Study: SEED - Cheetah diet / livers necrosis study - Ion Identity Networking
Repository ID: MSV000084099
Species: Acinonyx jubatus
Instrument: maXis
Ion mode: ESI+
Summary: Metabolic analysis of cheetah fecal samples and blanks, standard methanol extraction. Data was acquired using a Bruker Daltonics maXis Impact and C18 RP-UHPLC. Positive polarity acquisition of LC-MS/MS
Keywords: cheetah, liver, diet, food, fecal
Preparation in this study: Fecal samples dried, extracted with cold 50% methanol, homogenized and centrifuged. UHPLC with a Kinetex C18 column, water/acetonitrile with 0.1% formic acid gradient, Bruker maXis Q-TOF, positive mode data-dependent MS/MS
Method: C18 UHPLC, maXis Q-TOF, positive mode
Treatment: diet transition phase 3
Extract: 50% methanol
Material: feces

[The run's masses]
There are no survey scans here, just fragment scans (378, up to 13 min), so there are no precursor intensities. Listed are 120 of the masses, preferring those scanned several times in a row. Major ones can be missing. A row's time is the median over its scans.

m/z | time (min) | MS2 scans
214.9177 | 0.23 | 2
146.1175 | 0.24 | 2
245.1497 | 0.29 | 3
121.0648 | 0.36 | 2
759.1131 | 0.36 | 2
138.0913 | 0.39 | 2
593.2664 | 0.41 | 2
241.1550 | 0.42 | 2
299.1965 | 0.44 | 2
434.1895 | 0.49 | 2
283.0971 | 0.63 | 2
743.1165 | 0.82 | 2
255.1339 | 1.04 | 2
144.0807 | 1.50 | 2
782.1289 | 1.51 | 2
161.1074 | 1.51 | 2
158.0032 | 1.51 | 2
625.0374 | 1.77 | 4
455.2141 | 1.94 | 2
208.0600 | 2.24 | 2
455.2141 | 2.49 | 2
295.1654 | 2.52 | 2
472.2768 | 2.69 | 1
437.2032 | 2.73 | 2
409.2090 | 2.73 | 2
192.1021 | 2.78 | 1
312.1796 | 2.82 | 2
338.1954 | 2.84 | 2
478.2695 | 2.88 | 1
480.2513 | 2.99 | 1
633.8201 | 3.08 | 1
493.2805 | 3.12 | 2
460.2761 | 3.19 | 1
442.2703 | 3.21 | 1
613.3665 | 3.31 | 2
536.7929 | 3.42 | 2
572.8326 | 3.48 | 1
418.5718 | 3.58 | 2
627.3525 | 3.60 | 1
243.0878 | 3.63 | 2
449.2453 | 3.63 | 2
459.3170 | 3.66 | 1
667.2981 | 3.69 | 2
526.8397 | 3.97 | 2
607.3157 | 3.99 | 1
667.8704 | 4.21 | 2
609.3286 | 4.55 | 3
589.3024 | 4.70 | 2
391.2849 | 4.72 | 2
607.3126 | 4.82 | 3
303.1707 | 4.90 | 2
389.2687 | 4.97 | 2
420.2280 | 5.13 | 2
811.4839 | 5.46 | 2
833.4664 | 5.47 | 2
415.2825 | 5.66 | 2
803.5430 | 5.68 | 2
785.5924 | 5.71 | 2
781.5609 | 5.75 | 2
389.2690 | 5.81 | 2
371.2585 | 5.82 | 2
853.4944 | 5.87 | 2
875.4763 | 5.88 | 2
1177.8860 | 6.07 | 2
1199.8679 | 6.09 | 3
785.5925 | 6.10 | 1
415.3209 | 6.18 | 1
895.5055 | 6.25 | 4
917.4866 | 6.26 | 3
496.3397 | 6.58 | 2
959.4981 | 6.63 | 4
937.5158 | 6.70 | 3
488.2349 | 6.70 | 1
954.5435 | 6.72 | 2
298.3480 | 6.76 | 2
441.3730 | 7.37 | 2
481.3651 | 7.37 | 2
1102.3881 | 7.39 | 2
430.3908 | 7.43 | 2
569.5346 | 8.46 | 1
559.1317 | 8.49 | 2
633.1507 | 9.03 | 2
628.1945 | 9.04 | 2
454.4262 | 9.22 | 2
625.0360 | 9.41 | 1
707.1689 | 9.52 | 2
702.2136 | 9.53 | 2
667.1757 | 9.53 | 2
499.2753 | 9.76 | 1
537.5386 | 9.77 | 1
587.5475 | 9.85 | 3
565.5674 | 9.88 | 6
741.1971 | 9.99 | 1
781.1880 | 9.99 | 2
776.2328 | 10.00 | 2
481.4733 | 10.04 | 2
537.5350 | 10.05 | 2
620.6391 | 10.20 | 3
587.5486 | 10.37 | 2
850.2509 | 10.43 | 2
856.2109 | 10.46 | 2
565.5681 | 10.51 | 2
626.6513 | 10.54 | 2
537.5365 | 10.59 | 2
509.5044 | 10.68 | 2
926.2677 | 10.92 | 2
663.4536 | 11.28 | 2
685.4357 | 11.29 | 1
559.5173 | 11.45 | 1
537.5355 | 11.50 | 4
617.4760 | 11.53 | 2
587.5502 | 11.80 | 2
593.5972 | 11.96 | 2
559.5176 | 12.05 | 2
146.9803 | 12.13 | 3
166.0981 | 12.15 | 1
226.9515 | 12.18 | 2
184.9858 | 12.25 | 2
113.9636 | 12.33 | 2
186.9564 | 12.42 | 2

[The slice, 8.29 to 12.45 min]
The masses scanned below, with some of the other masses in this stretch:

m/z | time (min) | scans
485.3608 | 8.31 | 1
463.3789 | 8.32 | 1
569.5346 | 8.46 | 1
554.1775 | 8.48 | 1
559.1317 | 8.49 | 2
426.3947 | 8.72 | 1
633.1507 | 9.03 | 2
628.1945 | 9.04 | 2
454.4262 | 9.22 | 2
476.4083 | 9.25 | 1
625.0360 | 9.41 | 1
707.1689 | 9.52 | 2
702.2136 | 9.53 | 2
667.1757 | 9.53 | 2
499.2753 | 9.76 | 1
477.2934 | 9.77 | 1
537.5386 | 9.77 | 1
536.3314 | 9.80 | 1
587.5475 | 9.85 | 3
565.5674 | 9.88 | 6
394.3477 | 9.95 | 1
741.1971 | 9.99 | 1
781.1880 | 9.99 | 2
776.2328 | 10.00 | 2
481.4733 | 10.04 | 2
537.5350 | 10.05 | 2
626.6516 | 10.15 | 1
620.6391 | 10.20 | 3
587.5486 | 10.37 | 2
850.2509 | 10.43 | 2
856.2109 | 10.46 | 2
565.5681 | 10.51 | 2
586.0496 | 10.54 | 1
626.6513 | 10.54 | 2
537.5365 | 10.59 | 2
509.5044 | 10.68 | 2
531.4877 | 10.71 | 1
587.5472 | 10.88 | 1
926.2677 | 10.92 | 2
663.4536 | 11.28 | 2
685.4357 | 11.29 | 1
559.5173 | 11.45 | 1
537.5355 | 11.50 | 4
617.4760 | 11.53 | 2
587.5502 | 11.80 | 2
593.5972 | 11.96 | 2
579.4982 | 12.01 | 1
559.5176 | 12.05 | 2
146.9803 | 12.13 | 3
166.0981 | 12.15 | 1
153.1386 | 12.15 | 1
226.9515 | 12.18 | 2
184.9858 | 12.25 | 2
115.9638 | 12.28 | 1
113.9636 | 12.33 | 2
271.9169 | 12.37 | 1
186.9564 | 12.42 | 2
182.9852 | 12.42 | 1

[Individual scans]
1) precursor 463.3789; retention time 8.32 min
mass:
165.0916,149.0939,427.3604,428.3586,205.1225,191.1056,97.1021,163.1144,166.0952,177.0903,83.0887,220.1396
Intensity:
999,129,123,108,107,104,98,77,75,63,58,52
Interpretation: Tentative composition C29H51O4+. Another ion of the same compound would help confirm this.
Annotated peaks: m/z 97.1021 C7H13+; m/z 165.0916 C10H13O2+; m/z 177.0903 C11H13O2+; m/z 205.1225 C13H17O2+

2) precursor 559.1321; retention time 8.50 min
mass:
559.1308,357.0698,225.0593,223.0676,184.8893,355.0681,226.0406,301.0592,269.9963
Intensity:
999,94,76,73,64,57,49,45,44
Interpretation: Reads as siloxane background ion. This scan alone may not settle the call.

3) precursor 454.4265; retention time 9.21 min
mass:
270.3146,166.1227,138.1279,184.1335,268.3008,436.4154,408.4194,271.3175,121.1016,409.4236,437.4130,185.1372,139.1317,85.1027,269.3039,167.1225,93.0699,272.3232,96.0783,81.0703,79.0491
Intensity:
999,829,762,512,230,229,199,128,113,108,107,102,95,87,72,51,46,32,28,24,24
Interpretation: Composition C28H56NO3+; not identified further. Likely class: Fatty Acyls.
Annotated peaks: m/z 93.0699 C7H9+; m/z 121.1016 C9H13+; m/z 138.1279 C9H16N+; m/z 166.1227 C10H16NO+; m/z 184.1335 C10H18NO2+; m/z 268.3008 C18H38N+; m/z 408.4194 C27H54NO+ (loss of CH2O2); m/z 436.4154 C28H54NO2+ (loss of H2O)

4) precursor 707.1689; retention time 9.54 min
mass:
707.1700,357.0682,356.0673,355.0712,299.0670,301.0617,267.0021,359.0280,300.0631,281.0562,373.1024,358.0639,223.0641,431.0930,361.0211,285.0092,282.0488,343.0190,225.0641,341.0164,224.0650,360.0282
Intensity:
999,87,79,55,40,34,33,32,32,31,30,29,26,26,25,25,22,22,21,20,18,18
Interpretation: Reads as siloxane background ion. This scan alone may not settle the call.

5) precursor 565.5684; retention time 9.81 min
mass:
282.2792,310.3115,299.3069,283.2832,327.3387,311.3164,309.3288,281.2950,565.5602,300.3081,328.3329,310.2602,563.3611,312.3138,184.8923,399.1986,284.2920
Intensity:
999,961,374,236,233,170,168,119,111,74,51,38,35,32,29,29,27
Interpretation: [M+H]+ of C36H72N2O2; probably N-[2-(hexadecanoylamino)ethyl]octadecanamide, CCCCCCCCCCCCCCCCCC(=O)NCCNC(=O)CCCCCCCCCCCCCCC or a near isomer. Likely class: Fatty Acyls.
Annotated peaks: m/z 281.2950 C18H37N2+; m/z 282.2792 C18H36NO+; m/z 310.3115 C20H40NO+; m/z 565.5602 C36H73N2O2+ (precursor)

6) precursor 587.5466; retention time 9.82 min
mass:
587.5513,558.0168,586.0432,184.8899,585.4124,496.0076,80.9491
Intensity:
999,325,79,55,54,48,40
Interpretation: Elutes with scan 5, and together they fit one molecule, C36H72N2O2, as [M+H]+ there and [M+Na]+ here. The ion is then C36H72N2NaO2+.

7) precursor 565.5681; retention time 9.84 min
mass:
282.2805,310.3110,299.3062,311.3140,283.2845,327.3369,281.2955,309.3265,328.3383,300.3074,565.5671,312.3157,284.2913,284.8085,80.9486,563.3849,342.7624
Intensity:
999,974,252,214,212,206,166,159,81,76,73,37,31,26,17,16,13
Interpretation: Composition C36H73N2O2+; not identified further. Likely class: Fatty Acyls.
Annotated peaks: m/z 281.2955 C18H37N2+; m/z 299.3062 C18H39N2O+; m/z 309.3265 C20H41N2+; m/z 310.3110 C20H40NO+; m/z 327.3369 C20H43N2O+; m/z 565.5671 C36H73N2O2+ (precursor)

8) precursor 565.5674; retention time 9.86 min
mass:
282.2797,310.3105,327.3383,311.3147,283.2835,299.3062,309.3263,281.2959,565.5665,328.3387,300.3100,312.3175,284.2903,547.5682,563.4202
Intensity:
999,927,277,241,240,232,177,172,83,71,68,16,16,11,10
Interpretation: [M+H]+ of C36H72N2O2; probably N-[2-(hexadecanoylamino)ethyl]octadecanamide, CCCCCCCCCCCCCCCCCC(=O)NCCNC(=O)CCCCCCCCCCCCCCC or a near isomer. Likely class: Fatty Acyls.
Annotated peaks: m/z 281.2959 C18H37N2+; m/z 282.2797 C18H36NO+; m/z 299.3062 C18H39N2O+; m/z 309.3263 C20H41N2+; m/z 310.3105 C20H40NO+; m/z 327.3383 C20H43N2O+; m/z 565.5665 C36H73N2O2+ (precursor)

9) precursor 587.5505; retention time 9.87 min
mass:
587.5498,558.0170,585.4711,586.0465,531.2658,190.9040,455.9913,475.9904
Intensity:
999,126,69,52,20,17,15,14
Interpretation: Comes out with scan 5, and the two masses fit one molecule, C36H72N2O2, as [M+H]+ there and [M+Na]+ here. So this ion is probably C36H72N2NaO2+.

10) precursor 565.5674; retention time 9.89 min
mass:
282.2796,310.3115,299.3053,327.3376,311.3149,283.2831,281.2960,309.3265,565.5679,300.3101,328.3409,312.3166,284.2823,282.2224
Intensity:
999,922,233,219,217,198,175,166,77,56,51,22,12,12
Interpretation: [M+H]+ of C36H72N2O2; probably N-[2-(hexadecanoylamino)ethyl]octadecanamide, CCCCCCCCCCCCCCCCCC(=O)NCCNC(=O)CCCCCCCCCCCCCCC or a near isomer.
Annotated peaks: m/z 281.2960 C18H37N2+; m/z 282.2796 C18H36NO+; m/z 299.3053 C18H39N2O+; m/z 309.3265 C20H41N2+; m/z 310.3115 C20H40NO+; m/z 327.3376 C20H43N2O+; m/z 565.5679 C36H73N2O2+ (precursor)

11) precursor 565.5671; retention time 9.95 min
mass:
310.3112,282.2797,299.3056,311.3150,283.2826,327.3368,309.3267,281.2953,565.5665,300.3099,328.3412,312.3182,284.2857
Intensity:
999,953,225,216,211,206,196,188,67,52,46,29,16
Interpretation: [M+H]+ of C36H72N2O2; probably N-[2-(hexadecanoylamino)ethyl]octadecanamide, CCCCCCCCCCCCCCCCCC(=O)NCCNC(=O)CCCCCCCCCCCCCCC or a near isomer. Likely class: Fatty Acyls.
Annotated peaks: m/z 281.2953 C18H37N2+; m/z 282.2797 C18H36NO+; m/z 299.3056 C18H39N2O+; m/z 309.3267 C20H41N2+; m/z 310.3112 C20H40NO+; m/z 327.3368 C20H43N2O+; m/z 565.5665 C36H73N2O2+ (precursor)

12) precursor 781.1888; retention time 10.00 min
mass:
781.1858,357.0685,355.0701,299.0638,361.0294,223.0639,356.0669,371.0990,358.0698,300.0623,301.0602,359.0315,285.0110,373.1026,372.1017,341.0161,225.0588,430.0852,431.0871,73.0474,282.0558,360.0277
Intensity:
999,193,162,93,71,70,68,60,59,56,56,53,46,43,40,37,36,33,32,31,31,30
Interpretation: Reads as siloxane background ion. This scan alone may not settle the call.

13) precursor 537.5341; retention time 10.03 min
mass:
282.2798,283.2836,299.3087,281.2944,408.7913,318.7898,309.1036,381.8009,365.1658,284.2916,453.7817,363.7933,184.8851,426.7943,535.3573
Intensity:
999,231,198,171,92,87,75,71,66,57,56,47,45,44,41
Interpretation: Tentatively N-[2-(hexadecanoylamino)ethyl]hexadecanamide, CCCCCCCCCCCCCCCC(=O)NCCNC(=O)CCCCCCCCCCCCCCC or a related isomer (C34H68N2O2, [M+H]+). Likely class: Fatty Acyls.
Annotated peaks: m/z 281.2944 C18H37N2+; m/z 282.2798 C18H36NO+

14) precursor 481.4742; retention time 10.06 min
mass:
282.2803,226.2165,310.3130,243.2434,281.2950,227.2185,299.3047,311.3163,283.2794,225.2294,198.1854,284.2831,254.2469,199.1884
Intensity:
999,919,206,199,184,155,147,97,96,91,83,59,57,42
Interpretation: C30H61N2O2+; most likely C30H60N2O2 as [M+H]+. No structure assigned.

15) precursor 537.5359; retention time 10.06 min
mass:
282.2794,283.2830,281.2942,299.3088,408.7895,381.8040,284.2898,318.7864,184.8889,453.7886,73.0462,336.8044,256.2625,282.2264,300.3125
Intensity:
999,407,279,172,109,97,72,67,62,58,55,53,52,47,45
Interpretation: Tentatively N-[2-(hexadecanoylamino)ethyl]hexadecanamide, CCCCCCCCCCCCCCCC(=O)NCCNC(=O)CCCCCCCCCCCCCCC or a related isomer (C34H68N2O2, [M+H]+). Likely class: Fatty Acyls.
Annotated peaks: m/z 282.2794 C18H36NO+

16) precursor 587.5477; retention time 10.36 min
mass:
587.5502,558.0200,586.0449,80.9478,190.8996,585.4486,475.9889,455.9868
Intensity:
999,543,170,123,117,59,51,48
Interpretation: Composition C36H72N2NaO2+; not identified further. Another ion of the same compound would help confirm this.

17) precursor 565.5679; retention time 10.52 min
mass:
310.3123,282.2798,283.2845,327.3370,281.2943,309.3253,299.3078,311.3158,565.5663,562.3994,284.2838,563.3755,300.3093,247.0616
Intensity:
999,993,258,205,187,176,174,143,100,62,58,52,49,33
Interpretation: Tentative composition C36H73N2O2+. This spectrum alone may not be enough to confirm it.

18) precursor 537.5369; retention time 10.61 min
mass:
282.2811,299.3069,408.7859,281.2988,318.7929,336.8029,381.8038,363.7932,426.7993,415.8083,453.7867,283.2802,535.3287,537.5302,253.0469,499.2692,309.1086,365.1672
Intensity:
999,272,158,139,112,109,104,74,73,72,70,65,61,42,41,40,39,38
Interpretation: Composition C34H69N2O2+; not identified further. This scan alone may not settle the call.

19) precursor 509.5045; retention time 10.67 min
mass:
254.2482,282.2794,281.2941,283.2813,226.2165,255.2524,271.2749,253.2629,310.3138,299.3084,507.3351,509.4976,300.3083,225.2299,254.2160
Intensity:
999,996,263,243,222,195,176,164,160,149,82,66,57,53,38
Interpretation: Tentatively N-[2-(tetradecanoylamino)ethyl]hexadecanamide, CCCCCCCCCCCCCCCC(=O)NCCNC(=O)CCCCCCCCCCCCC or a related isomer (C32H64N2O2, [M+H]+).
Annotated peaks: m/z 226.2165 C14H28NO+; m/z 254.2482 C16H32NO+; m/z 271.2749 C16H35N2O+; m/z 282.2794 C18H36NO+

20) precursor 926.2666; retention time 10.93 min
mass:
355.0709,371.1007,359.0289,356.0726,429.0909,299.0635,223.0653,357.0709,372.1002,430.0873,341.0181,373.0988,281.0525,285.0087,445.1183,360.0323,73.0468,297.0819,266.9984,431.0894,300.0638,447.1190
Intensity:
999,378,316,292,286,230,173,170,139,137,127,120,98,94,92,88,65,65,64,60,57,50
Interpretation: Reads as siloxane background ion.

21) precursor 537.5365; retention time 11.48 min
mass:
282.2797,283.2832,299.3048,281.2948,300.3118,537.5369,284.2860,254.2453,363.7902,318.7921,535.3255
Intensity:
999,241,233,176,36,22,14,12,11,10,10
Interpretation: Tentatively N-[2-(hexadecanoylamino)ethyl]hexadecanamide, CCCCCCCCCCCCCCCC(=O)NCCNC(=O)CCCCCCCCCCCCCCC or a related isomer (C34H68N2O2, [M+H]+). Likely class: Fatty Acyls.
Annotated peaks: m/z 281.2948 C18H37N2+; m/z 282.2797 C18H36NO+; m/z 299.3048 C18H39N2O+; m/z 537.5369 C34H69N2O2+ (precursor)

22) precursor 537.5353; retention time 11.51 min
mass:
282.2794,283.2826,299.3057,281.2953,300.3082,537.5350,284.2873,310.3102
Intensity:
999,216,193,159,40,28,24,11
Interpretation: Tentatively N-[2-(hexadecanoylamino)ethyl]hexadecanamide, CCCCCCCCCCCCCCCC(=O)NCCNC(=O)CCCCCCCCCCCCCCC or a related isomer (C34H68N2O2, [M+H]+). Likely class: Fatty Acyls.
Annotated peaks: m/z 281.2953 C18H37N2+; m/z 282.2794 C18H36NO+; m/z 299.3057 C18H39N2O+; m/z 537.5350 C34H69N2O2+ (precursor)

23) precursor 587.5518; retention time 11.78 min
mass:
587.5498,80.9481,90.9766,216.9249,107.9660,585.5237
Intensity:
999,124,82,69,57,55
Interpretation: Reads as inorganic or metal-containing ion.

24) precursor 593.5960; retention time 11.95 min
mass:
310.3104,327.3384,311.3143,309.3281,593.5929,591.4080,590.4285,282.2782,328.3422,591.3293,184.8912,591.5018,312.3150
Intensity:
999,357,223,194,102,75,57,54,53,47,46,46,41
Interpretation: Tentative composition C38H77N2O2+. This spectrum alone may not be enough to confirm it.
Annotated peaks: m/z 310.3104 C20H40NO+; m/z 593.5929 C38H77N2O2+ (precursor)
Possible structures for C38H76N2O2 [M+H]+ (probability): CCCCCCCCCCCCCCCCCC(=O)NCCNC(=O)CCCCCCCCCCCCCCCCC: 0.45; N-(2-aminoethyl)-N-octadecanoyloctadecanamide, CCCCCCCCCCCCCCCCCC(=O)N(CCN)C(=O)CCCCCCCCCCCCCCCCC: 0.03; other: 0.52

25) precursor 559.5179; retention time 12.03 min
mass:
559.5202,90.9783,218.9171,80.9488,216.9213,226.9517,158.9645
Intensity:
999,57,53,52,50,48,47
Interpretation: Reads as inorganic or metal-containing ion.

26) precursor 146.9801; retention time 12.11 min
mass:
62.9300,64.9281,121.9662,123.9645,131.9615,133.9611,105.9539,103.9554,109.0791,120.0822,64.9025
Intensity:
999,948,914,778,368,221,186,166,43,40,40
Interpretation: Reads as inorganic or metal-containing ion.

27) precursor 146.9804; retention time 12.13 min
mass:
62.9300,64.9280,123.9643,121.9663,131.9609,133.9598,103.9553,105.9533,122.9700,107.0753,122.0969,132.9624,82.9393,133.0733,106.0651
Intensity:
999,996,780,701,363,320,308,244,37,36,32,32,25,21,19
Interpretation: Reads as inorganic or metal-containing ion.

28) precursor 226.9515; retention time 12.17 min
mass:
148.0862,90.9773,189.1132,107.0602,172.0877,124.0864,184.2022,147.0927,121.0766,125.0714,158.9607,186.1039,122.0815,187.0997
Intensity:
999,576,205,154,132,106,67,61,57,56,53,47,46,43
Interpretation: Reads as salt cluster ion. This scan alone may not settle the call.

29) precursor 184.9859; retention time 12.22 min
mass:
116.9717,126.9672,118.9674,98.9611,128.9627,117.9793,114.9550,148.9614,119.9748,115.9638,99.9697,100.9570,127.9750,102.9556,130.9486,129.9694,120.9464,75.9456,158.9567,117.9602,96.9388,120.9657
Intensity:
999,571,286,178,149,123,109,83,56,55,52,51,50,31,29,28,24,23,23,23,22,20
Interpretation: Reads as inorganic or metal-containing ion.

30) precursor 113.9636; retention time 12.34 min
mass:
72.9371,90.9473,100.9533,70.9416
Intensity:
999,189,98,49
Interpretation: Likely iron adduct ion: FeC2H4NO+.

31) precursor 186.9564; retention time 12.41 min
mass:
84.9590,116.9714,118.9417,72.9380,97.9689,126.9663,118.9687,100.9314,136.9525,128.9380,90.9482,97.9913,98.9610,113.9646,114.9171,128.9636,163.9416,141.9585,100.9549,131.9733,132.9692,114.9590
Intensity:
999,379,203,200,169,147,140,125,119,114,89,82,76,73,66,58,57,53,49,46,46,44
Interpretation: Reads as inorganic or metal-containing ion.

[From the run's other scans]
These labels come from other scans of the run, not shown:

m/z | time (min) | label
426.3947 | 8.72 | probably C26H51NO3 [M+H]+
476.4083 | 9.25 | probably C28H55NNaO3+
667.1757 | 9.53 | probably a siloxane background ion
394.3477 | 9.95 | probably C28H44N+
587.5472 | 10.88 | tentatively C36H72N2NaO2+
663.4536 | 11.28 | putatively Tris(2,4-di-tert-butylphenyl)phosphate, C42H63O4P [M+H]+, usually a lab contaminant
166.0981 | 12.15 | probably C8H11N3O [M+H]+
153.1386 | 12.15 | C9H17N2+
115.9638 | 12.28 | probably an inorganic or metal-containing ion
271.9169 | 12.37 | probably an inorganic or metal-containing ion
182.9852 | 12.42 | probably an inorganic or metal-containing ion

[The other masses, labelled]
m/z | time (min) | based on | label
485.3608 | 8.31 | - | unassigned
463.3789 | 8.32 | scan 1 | tentatively C29H51O4+
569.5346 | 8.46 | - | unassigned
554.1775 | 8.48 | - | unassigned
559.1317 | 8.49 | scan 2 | probably a siloxane background ion
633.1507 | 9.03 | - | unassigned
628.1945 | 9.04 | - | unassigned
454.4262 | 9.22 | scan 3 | C28H56NO3+
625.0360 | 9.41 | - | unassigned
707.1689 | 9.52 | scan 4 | probably a siloxane background ion
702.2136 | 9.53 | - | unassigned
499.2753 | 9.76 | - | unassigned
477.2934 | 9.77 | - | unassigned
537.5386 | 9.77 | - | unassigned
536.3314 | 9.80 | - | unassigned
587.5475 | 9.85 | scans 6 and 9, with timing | probably [M+Na]+ of the molecule that gives 565.5674 (likely N-[2-(hexadecanoylamino)ethyl]octadecanamide or an isomer), usually a lab contaminant
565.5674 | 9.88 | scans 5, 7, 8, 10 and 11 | likely N-[2-(hexadecanoylamino)ethyl]octadecanamide or an isomer, C36H72N2O2 [M+H]+, usually a lab contaminant
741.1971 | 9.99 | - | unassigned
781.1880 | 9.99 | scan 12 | probably a siloxane background ion
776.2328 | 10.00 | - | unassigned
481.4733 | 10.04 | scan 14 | probably C30H60N2O2 [M+H]+
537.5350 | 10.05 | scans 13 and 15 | tentatively N-[2-(hexadecanoylamino)ethyl]hexadecanamide or an isomer, C34H68N2O2 [M+H]+, usually a lab contaminant
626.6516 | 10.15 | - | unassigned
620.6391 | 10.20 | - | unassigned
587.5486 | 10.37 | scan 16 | probably C36H72N2NaO2+
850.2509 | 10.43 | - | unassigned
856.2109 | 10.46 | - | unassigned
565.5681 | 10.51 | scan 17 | tentatively C36H73N2O2+
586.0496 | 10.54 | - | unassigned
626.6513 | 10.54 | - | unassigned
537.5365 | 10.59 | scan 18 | probably C34H69N2O2+
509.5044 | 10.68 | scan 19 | tentatively N-[2-(tetradecanoylamino)ethyl]hexadecanamide or an isomer, C32H64N2O2 [M+H]+, usually a lab contaminant
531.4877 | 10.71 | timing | probably [M+Na]+ of the molecule that gives 509.5044 (C32H64N2O2), usually a lab contaminant
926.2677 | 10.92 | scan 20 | probably a siloxane background ion
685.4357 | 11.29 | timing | probably [M+Na]+ of the molecule that gives 663.4536 (putatively Tris(2,4-di-tert-butylphenyl)phosphate), usually a lab contaminant
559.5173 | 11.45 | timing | probably [M+Na]+ of the molecule that gives 537.5355 (tentatively N-[2-(hexadecanoylamino)ethyl]hexadecanamide or an isomer), usually a lab contaminant
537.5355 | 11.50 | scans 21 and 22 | tentatively N-[2-(hexadecanoylamino)ethyl]hexadecanamide or an isomer, C34H68N2O2 [M+H]+, usually a lab contaminant
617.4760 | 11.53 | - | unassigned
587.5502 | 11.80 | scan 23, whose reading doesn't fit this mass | unassigned
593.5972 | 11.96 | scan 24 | tentatively C38H77N2O2+
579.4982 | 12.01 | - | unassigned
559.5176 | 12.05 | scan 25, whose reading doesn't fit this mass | unassigned
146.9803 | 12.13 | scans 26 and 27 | probably an inorganic or metal-containing ion
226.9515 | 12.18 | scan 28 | probably a salt cluster ion
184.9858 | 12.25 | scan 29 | probably an inorganic or metal-containing ion
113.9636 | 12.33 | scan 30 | probably an iron adduct ion
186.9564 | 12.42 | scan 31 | probably an inorganic or metal-containing ion

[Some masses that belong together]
- At 9.88 min, 2 masses probably come from one molecule, likely N-[2-(hexadecanoylamino)ethyl]octadecanamide or an isomer (C36H72N2O2), usually a lab contaminant: 565.5674 [M+H]+ and 587.5475 [M+Na]+.
- At 10.68 min, 2 masses probably come from one molecule, tentatively N-[2-(tetradecanoylamino)ethyl]hexadecanamide or an isomer (C32H64N2O2), usually a lab contaminant: 509.5044 [M+H]+ and 531.4877 [M+Na]+.
- At 11.28 min, 2 masses probably come from one molecule, putatively Tris(2,4-di-tert-butylphenyl)phosphate (C42H63O4P), usually a lab contaminant: 663.4536 [M+H]+ and 685.4357 [M+Na]+.
- At 11.50 min, 2 masses probably come from one molecule, tentatively N-[2-(hexadecanoylamino)ethyl]hexadecanamide or an isomer (C34H68N2O2), usually a lab contaminant: 537.5355 [M+H]+ and 559.5173 [M+Na]+.